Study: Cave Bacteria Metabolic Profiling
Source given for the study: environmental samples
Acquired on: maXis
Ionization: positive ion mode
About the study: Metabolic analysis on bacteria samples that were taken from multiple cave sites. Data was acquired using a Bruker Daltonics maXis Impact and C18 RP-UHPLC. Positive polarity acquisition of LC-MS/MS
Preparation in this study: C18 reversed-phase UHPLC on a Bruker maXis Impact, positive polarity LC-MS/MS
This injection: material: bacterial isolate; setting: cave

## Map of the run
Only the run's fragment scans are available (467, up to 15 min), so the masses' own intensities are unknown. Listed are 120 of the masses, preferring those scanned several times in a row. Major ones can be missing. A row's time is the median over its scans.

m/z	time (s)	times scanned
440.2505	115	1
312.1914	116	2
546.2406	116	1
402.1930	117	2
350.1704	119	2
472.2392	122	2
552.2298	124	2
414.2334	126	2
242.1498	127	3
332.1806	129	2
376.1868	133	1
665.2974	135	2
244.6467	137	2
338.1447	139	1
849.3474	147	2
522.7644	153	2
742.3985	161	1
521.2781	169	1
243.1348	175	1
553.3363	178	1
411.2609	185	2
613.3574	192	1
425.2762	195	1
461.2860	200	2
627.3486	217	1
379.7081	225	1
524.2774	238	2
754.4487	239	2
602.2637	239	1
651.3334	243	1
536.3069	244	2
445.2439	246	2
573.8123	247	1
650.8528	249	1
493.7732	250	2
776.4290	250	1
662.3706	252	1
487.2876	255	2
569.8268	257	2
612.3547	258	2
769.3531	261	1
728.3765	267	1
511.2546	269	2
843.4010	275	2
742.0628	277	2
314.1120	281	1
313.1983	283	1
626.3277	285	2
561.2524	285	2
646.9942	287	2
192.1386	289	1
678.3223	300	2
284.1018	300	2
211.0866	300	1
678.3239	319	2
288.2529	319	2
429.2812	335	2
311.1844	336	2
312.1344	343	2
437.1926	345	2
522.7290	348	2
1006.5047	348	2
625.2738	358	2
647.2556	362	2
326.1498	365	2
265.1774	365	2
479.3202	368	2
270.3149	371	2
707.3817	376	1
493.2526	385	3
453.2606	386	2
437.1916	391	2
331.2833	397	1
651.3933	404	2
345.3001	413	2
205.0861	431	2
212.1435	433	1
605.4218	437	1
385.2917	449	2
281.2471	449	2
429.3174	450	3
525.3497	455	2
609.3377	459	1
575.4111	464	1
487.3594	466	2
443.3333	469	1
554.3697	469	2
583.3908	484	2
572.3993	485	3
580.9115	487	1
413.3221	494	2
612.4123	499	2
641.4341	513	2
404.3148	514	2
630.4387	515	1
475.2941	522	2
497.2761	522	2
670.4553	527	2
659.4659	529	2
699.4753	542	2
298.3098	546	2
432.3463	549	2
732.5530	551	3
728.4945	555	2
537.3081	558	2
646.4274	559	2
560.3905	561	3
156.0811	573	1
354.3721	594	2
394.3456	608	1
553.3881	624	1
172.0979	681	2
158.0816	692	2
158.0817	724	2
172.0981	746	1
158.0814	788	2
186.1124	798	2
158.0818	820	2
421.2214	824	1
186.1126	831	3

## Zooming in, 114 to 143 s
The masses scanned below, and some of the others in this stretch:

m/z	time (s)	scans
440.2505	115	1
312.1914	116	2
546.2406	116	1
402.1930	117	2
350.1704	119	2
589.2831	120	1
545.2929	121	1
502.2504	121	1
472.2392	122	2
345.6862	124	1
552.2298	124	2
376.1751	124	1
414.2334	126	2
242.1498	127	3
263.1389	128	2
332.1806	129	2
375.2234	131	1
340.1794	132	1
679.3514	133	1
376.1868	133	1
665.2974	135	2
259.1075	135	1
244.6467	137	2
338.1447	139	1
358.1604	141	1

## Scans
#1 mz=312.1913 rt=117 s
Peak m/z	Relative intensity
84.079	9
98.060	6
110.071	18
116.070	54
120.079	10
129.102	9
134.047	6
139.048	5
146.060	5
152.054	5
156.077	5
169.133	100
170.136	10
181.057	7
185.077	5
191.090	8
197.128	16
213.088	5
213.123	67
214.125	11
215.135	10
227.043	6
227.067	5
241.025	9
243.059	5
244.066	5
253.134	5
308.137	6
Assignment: Tentatively Val-pro-pro, CC(C)C(N)C(=O)N1CCCC1C(=O)N1CCCC1C(=O)O or a related isomer (C15H25N3O4, [M+H]+). Estimated probability 0.58. Class: Carboxylic acids and derivatives.
Annotated peaks: 213.123: C10H17N2O3+ | 213.088: C9H13N2O4+ | 197.128: C10H17N2O2+ | 169.133: C9H17N2O+ | 156.077: C6H10N3O2+ | 146.060: C9H8NO+ | 129.102: C6H13N2O+ | 116.070: C5H10NO2+ | 110.071: C5H8N3+ | 98.060: C5H8NO+ | 84.079: C5H10N+
Candidates for C15H25N3O4 [M+H]+, with the chance of each: Val-pro-pro, CC(C)C(N)C(=O)N1CCCC1C(=O)N1CCCC1C(=O)O, p=43% | Pro-Val-Pro, CC(C)C(NC(=O)C1CCCN1)C(=O)N1CCCC1C(=O)O, p=6% | none of these, p=51%

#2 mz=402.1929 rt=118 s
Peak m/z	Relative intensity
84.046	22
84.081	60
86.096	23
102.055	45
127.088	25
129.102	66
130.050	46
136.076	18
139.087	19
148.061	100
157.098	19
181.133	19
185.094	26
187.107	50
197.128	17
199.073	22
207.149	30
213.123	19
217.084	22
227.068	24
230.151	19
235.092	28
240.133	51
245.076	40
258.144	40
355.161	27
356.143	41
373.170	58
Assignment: Small ions: 102.055 C4H8NO2+, 86.096 C5H12N+, 84.081 C5H10N+, 84.046 C4H6NO+.

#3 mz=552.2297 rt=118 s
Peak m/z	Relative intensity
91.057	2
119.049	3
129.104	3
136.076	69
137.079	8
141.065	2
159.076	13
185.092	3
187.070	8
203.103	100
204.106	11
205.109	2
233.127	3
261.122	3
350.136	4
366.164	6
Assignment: Tentatively CC(NC(=O)C(N)CC(=O)O)C(=O)NC(Cc1ccc(O)cc1)C(=O)N1CCCC1C(=O)NC(CO)C(=O)O or a related isomer (C24H33N5O10, [M+H]+). Estimated probability 0.54. Class: Polypeptides.
Annotated peaks: 203.103: C8H15N2O4+ | 187.070: C7H11N2O4+ | 159.076: C6H11N2O3+ | 136.076: C8H10NO+

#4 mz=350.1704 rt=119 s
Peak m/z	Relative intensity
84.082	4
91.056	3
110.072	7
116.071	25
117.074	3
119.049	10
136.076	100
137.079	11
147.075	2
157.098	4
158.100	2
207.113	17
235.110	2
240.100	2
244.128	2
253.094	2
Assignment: Tentatively Ala-Tyr-Pro, CC(N)C(=O)NC(Cc1ccc(O)cc1)C(=O)N1CCCC1C(=O)O or a related isomer (C17H23N3O5, [M+H]+). Estimated probability 0.52. Class: Carboxylic acids and derivatives.
Annotated peaks: 207.113: C11H15N2O2+ | 157.098: C7H13N2O2+ | 136.076: C8H10NO+ | 119.049: C8H7O+ | 116.071: C5H10NO2+ | 110.072: C5H8N3+ | 84.082: C5H10N+
Candidates for C17H23N3O5 [M+H]+, with the chance of each: Ala-Tyr-Pro, CC(N)C(=O)NC(Cc1ccc(O)cc1)C(=O)N1CCCC1C(=O)O, p=27% | Tyr-Ala-Pro, CC(NC(=O)C(N)Cc1ccc(O)cc1)C(=O)N1CCCC1C(=O)O, p=14% | none of these, p=59%

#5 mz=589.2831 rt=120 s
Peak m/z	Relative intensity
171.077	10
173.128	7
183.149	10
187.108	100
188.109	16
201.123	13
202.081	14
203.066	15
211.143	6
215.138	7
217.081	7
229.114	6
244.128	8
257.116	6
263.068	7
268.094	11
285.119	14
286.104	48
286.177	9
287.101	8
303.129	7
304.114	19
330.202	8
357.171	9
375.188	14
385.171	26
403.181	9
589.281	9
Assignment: Tentative composition C24H41N6O11+. Estimated probability 0.55.
Annotated peaks: 589.281: C24H41N6O11+ (precursor) | 286.177: C13H24N3O4+ | 268.094: C11H14N3O5+ | 229.114: C5H17N4O6+ | 201.123: C9H17N2O3+ | 187.108: C8H15N2O3+ | 183.149: C10H19N2O+ | 173.128: C8H17N2O2+ | 171.077: C7H11N2O3+

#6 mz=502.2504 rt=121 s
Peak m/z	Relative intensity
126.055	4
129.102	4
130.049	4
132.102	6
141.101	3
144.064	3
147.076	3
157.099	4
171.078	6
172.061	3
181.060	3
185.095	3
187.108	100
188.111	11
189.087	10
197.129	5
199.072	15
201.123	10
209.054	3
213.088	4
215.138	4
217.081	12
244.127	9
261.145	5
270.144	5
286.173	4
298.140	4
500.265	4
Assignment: Likely formula C21H35N5O9 ([M+H]+, ion C21H36N5O9+). This scan alone may not settle the call. Estimated probability 0.80.
Annotated peaks: 261.145: C11H21N2O5+ | 217.081: C8H13N2O5+ | 201.123: C9H17N2O3+ | 199.072: C8H11N2O4+ | 197.129: C10H17N2O2+ | 189.087: C7H13N2O4+ | 187.108: C8H15N2O3+ | 132.102: C6H14NO2+ | 130.049: C5H8NO3+ | 129.102: C6H13N2O+ | 126.055: C6H8NO2+

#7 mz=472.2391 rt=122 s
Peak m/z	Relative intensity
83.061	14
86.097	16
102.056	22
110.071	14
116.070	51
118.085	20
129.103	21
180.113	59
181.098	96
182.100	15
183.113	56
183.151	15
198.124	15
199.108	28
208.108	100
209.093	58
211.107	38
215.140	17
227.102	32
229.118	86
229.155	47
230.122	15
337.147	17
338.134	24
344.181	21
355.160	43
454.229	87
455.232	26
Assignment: Tentative composition C20H34N5O8+. Estimated probability 0.72.
Annotated peaks: 454.229: C20H32N5O7+ | 355.160: C15H23N4O6+ | 229.155: C11H21N2O3+ | 229.118: C10H17N2O4+ | 227.102: C10H15N2O4+ | 215.140: C10H19N2O3+ | 211.107: C10H15N2O3+ | 209.093: C10H13N2O3+ | 208.108: C10H14N3O2+ | 199.108: C9H15N2O3+ | 198.124: C9H16N3O2+ | 183.151: C10H19N2O+ | 183.113: C9H15N2O2+ | 181.098: C9H13N2O2+ | 180.113: C9H14N3O+ | 129.103: C6H13N2O+ | 116.070: C5H10NO2+ | 110.071: C5H8N3+ | 102.056: C4H8NO2+ | 86.097: C5H12N+ | 83.061: C4H7N2+
Candidates for C20H33N5O8 [M+H]+, with the chance of each: CC(C)C(NC(=O)C(CCC(=O)O)NC(=O)C1CCCN1C(=O)C(N)CCC(N)=O)C(=O)O (in silico), p=13% | CC(C)C(NC(=O)C(CCC(=O)O)NC(=O)C(CCC(N)=O)NC(=O)C1CCCN1)C(=O)O (in silico), p=3% | none of these, p=84%

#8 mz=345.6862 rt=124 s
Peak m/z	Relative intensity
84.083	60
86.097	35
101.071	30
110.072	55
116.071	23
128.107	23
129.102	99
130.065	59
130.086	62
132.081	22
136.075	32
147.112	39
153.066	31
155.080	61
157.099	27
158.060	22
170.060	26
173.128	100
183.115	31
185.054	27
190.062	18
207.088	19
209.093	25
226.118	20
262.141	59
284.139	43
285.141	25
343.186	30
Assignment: Small ions: 116.071 C5H10NO2+, 101.071 C4H9N2O+, 86.097 C5H12N+.

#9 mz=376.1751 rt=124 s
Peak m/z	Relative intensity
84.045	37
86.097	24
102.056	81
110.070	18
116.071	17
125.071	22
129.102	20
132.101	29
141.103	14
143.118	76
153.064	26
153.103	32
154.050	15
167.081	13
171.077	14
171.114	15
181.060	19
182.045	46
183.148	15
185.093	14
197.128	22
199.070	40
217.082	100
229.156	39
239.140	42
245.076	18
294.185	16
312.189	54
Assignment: Likely formula C15H25N3O8 ([M+H]+, ion C15H26N3O8+). This scan alone may not settle the call. Estimated probability 0.71.
Annotated peaks: 245.076: C9H13N2O6+ | 239.140: C12H19N2O3+ | 229.156: C11H21N2O3+ | 217.082: C8H13N2O5+ | 199.070: C8H11N2O4+ | 197.128: C10H17N2O2+ | 185.093: C8H13N2O3+ | 183.148: C10H19N2O+ | 182.045: C8H8NO4+ | 181.060: C8H9N2O3+ | 171.114: C8H15N2O2+ | 171.077: C7H11N2O3+ | 167.081: C8H11N2O2+ | 154.050: C7H8NO3+ | 153.103: C8H13N2O+ | 143.118: C7H15N2O+ | 141.103: C7H13N2O+ | 132.101: C6H14NO2+ | 129.102: C6H13N2O+ | 125.071: C6H9N2O+ | 116.071: C5H10NO2+ | 110.070: C5H8N3+ | 102.056: C4H8NO2+ | 86.097: C5H12N+ | 84.045: C4H6NO+
Candidates for C15H25N3O8 [M+H]+, with the chance of each: Asp-Glu-Leu, CC(C)CC(NC(=O)C(CCC(=O)O)NC(=O)C(N)CC(=O)O)C(=O)O, p=6% | Asp-Glu-Ile, CCC(C)C(NC(=O)C(CCC(=O)O)NC(=O)C(N)CC(=O)O)C(=O)O, p=4% | Glu-Asp-Ile, CCC(C)C(NC(=O)C(CC(=O)O)NC(=O)C(N)CCC(=O)O)C(=O)O, p=3% | none of these, p=87%

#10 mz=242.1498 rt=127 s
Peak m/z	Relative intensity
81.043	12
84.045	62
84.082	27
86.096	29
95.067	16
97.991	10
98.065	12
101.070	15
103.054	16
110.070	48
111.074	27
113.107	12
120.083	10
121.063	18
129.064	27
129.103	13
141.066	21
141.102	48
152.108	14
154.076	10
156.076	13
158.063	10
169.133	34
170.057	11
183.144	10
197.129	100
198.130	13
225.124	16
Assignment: Likely formula C11H19N3O3 ([M+H]+, ion C11H20N3O3+). Estimated probability 0.74. Class: Carboxylic acids and derivatives.
Annotated peaks: 225.124: C11H17N2O3+ | 197.129: C10H17N2O2+ | 170.057: C6H8N3O3+ | 169.133: C9H17N2O+ | 156.076: C6H10N3O2+ | 152.108: C9H14NO+ | 141.102: C7H13N2O+ | 141.066: C6H9N2O2+ | 129.103: C6H13N2O+ | 129.064: C5H9N2O2+ | 121.063: C3H9N2O3+ | 120.083: C8H10N+ | 113.107: C6H13N2+ | 110.070: C5H8N3+ | 103.054: C8H7+ | 101.070: C4H9N2O+ | 86.096: C5H12N+ | 84.082: C5H10N+ | 84.045: C4H6NO+ | 81.043: C4H5N2+
Candidates for C11H19N3O3 [M+H]+, with the chance of each: CC(C)CC1NC(=O)C(CCC(N)=O)NC1=O, p=37% | 3-(5-butan-2-yl-3,6-dioxopiperazin-2-yl)propanamide, CCC(C)C1NC(=O)C(CCC(N)=O)NC1=O (in silico), p=3% | none of these, p=60%

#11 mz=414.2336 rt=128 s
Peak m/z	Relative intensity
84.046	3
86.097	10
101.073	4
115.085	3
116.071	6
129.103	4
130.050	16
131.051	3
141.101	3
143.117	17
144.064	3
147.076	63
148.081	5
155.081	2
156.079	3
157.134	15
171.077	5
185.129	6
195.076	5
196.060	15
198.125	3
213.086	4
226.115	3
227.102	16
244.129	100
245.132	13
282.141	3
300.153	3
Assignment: Likely formula C18H31N5O6 ([M+H]+, ion C18H32N5O6+). Estimated probability 0.96. Class: Polypeptides.
Annotated peaks: 244.129: C10H18N3O4+ | 227.102: C10H15N2O4+ | 213.086: C9H13N2O4+ | 195.076: C9H11N2O3+ | 185.129: C9H17N2O2+ | 171.077: C7H11N2O3+ | 157.134: C8H17N2O+ | 147.076: C5H11N2O3+ | 143.117: C7H15N2O+ | 130.050: C5H8NO3+ | 116.071: C5H10NO2+ | 86.097: C5H12N+
Candidates for C18H31N5O6 [M+H]+, with the chance of each: CCC(C)C(NC(=O)CN)C(=O)N1CCCC1C(=O)NC(CCC(N)=O)C(=O)O (in silico), p=11% | CC(C)CC(NC(=O)CN)C(=O)N1CCCC1C(=O)NC(CCC(N)=O)C(=O)O (in silico), p=5% | none of these, p=84%

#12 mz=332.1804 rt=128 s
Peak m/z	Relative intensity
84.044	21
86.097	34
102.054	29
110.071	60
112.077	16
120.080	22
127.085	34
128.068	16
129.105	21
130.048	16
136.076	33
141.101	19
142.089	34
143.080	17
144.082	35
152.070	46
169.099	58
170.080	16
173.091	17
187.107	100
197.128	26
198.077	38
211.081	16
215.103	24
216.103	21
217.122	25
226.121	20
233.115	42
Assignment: Likely formula C14H25N3O6 ([M+H]+, ion C14H26N3O6+). This scan alone may not settle the call. Estimated probability 0.83.
Annotated peaks: 233.115: C9H17N2O5+ | 226.121: C10H16N3O3+ | 216.103: C13H14NO2+ | 215.103: C9H15N2O4+ | 198.077: C9H12NO4+ | 197.128: C10H17N2O2+ | 187.107: C8H15N2O3+ | 173.091: C7H13N2O3+ | 170.080: C8H12NO3+ | 169.099: C13H13+ | 152.070: C8H10NO2+ | 144.082: C10H10N+ | 143.080: C6H11N2O2+ | 141.101: C7H13N2O+ | 136.076: C8H10NO+ | 127.085: C6H11N2O+ | 120.080: C8H10N+ | 110.071: C5H8N3+ | 102.054: C4H8NO2+ | 86.097: C5H12N+ | 84.044: C4H6NO+

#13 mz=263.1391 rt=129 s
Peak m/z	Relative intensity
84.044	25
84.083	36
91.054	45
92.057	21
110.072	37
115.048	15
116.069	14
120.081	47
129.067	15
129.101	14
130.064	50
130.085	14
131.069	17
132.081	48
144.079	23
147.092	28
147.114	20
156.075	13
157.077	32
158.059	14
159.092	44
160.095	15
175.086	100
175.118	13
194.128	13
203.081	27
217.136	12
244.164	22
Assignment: Tentative composition C14H19N2O3+. Estimated probability 0.58.
Annotated peaks: 217.136: C13H17N2O+ | 203.081: C11H11N2O2+ | 175.086: C10H11N2O+ | 159.092: C10H11N2+ | 158.059: C10H8NO+ | 157.077: C10H9N2+ | 147.114: C6H15N2O2+ | 147.092: C9H11N2+ | 144.079: C10H10N+ | 132.081: C9H10N+ | 130.085: C6H12NO2+ | 130.064: C9H8N+ | 129.101: C6H13N2O+ | 129.067: C5H9N2O2+ | 120.081: C8H10N+ | 116.069: C5H10NO2+ | 91.054: C7H7+ | 84.083: C5H10N+ | 84.044: C4H6NO+

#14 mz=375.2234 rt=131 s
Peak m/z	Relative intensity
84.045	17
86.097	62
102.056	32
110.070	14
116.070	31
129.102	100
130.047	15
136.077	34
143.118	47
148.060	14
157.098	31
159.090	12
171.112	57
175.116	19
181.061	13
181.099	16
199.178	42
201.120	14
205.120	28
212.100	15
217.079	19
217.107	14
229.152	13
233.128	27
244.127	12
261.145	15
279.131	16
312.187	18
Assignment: Likely formula C16H30N4O6 ([M+H]+, ion C16H31N4O6+). This scan alone may not settle the call. Estimated probability 0.72.
Annotated peaks: 279.131: C9H19N4O6+ | 261.145: C11H21N2O5+ | 244.127: C10H18N3O4+ | 233.128: C13H17N2O2+ | 229.152: C11H21N2O3+ | 217.107: C10H17O5+ | 205.120: C8H17N2O4+ | 181.099: C9H13N2O2+ | 181.061: C8H9N2O3+ | 171.112: C8H15N2O2+ | 159.090: C10H11N2+ | 157.098: C7H13N2O2+ | 148.060: C5H10NO4+ | 143.118: C7H15N2O+ | 136.077: C8H10NO+ | 129.102: C6H13N2O+ | 116.070: C5H10NO2+ | 110.070: C5H8N3+ | 102.056: C4H8NO2+ | 86.097: C5H12N+ | 84.045: C4H6NO+

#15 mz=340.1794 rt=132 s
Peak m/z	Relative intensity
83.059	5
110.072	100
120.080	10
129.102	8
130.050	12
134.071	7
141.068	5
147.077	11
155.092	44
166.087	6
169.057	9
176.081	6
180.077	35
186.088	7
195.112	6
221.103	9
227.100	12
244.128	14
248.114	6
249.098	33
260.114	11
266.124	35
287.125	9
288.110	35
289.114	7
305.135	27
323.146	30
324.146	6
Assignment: Likely metal adduct ion. Estimated probability 0.62.

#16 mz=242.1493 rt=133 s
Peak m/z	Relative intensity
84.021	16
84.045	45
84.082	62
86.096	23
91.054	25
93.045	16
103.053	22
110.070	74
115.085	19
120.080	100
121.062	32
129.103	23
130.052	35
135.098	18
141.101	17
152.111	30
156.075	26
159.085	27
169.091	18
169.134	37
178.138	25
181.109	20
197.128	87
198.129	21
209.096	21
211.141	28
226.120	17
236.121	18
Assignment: Likely formula C11H19N3O3 ([M+H]+, ion C11H20N3O3+). Estimated probability 0.73. Class: Carboxylic acids and derivatives. This scan alone may not settle the call.
Annotated peaks: 226.120: C10H16N3O3+ | 197.128: C10H17N2O2+ | 169.134: C9H17N2O+ | 156.075: C6H10N3O2+ | 141.101: C7H13N2O+ | 129.103: C6H13N2O+ | 121.062: C3H9N2O3+ | 120.080: C8H10N+ | 115.085: C5H11N2O+ | 110.070: C5H8N3+ | 103.053: C8H7+ | 93.045: C5H5N2+ | 91.054: C7H7+ | 86.096: C5H12N+ | 84.082: C5H10N+ | 84.045: C4H6NO+
Candidates for C11H19N3O3 [M+H]+, with the chance of each: CC(C)CC1NC(=O)C(CCC(N)=O)NC1=O, p=30% | none of these, p=70%

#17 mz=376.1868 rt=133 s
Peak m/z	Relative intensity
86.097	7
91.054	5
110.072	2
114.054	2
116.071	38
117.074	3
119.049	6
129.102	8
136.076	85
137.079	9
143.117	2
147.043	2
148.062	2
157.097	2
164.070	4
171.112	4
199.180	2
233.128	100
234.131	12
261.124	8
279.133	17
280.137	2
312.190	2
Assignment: Tentatively Pro-Tyr-Pro, O=C(NC(Cc1ccc(O)cc1)C(=O)N1CCCC1C(=O)O)C1CCCN1 or a related isomer (C19H25N3O5, [M+H]+). Estimated probability 0.63. Class: Polypeptides.
Annotated peaks: 279.133: C14H19N2O4+ | 261.124: C14H17N2O3+ | 233.128: C13H17N2O2+ | 136.076: C8H10NO+ | 129.102: C6H13N2O+ | 119.049: C8H7O+ | 116.071: C5H10NO2+ | 91.054: C7H7+ | 86.097: C5H12N+

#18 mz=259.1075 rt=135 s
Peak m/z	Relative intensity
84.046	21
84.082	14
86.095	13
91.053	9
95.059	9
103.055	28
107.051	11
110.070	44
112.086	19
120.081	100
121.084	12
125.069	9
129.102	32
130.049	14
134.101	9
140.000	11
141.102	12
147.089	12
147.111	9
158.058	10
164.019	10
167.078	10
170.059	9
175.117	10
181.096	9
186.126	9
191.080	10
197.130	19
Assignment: Small ions: 147.111 C6H15N2O2+, 86.095 C5H12N+, 84.082 C5H10N+, 84.046 C4H6NO+.

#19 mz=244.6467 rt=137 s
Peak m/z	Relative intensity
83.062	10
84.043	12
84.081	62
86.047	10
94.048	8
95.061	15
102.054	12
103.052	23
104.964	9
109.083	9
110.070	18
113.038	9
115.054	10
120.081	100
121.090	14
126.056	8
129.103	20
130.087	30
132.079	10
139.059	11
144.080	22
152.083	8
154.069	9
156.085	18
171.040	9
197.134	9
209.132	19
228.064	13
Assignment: Unknown.

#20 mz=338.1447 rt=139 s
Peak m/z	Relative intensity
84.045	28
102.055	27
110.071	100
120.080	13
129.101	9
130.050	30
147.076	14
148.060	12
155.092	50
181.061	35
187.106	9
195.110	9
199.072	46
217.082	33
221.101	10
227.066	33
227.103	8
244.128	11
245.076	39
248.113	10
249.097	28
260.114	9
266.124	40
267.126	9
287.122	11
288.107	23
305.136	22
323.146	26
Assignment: Small ions: 102.055 C4H8NO2+.

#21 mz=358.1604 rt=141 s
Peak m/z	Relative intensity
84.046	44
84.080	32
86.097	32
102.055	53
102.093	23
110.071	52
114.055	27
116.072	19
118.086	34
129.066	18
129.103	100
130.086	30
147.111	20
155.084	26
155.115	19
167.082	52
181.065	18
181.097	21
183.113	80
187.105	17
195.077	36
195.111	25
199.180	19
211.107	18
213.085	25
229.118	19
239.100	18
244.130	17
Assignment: Likely formula C15H25N3O8 ([M+H-H2O]+, ion C15H24N3O7+). This scan alone may not settle the call. Estimated probability 0.72.
Annotated peaks: 244.130: C10H18N3O4+ | 229.118: C10H17N2O4+ | 213.085: C9H13N2O4+ | 211.107: C10H15N2O3+ | 195.077: C9H11N2O3+ | 183.113: C9H15N2O2+ | 181.097: C9H13N2O2+ | 181.065: C13H9O+ | 167.082: C8H11N2O2+ | 147.111: C6H15N2O2+ | 130.086: C6H12NO2+ | 129.103: C6H13N2O+ | 129.066: C5H9N2O2+ | 118.086: C5H12NO2+ | 116.072: C5H10NO2+ | 114.055: C5H8NO2+ | 110.071: C5H8N3+ | 102.093: C5H12NO+ | 102.055: C4H8NO2+ | 86.097: C5H12N+ | 84.080: C5H10N+ | 84.046: C4H6NO+

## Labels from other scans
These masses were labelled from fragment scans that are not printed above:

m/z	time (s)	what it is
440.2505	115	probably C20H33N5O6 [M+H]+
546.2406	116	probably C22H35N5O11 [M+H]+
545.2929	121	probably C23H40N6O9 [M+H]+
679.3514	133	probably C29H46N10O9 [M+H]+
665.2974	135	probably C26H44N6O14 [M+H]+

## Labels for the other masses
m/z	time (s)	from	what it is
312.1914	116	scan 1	tentatively Val-pro-pro or an isomer, C15H25N3O4 [M+H]+
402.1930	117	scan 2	no label
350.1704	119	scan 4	tentatively Ala-Tyr-Pro or an isomer, C17H23N3O5 [M+H]+
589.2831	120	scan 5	tentatively C24H41N6O11+
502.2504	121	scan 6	probably C21H35N5O9 [M+H]+
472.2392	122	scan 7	tentatively C20H34N5O8+
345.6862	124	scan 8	no label
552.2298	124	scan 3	tentatively CC(NC(=O)C(N)CC(=O)O)C(=O)NC(Cc1ccc(O)cc1)C(=O)N1CCCC1C(=O)NC(CO)C(=O)O or an isomer, C24H33N5O10 [M+H]+
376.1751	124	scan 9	probably C15H25N3O8 [M+H]+
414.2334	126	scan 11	probably C18H31N5O6 [M+H]+
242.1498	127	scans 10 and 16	probably C11H19N3O3 [M+H]+
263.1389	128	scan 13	tentatively C14H19N2O3+
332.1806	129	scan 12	probably C14H25N3O6 [M+H]+
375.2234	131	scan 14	probably C16H30N4O6 [M+H]+
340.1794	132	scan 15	probably a metal adduct ion
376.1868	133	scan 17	tentatively Pro-Tyr-Pro or an isomer, C19H25N3O5 [M+H]+
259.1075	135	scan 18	no label
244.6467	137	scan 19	no label
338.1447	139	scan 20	no label
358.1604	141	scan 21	probably C15H25N3O8 [M+H-H2O]+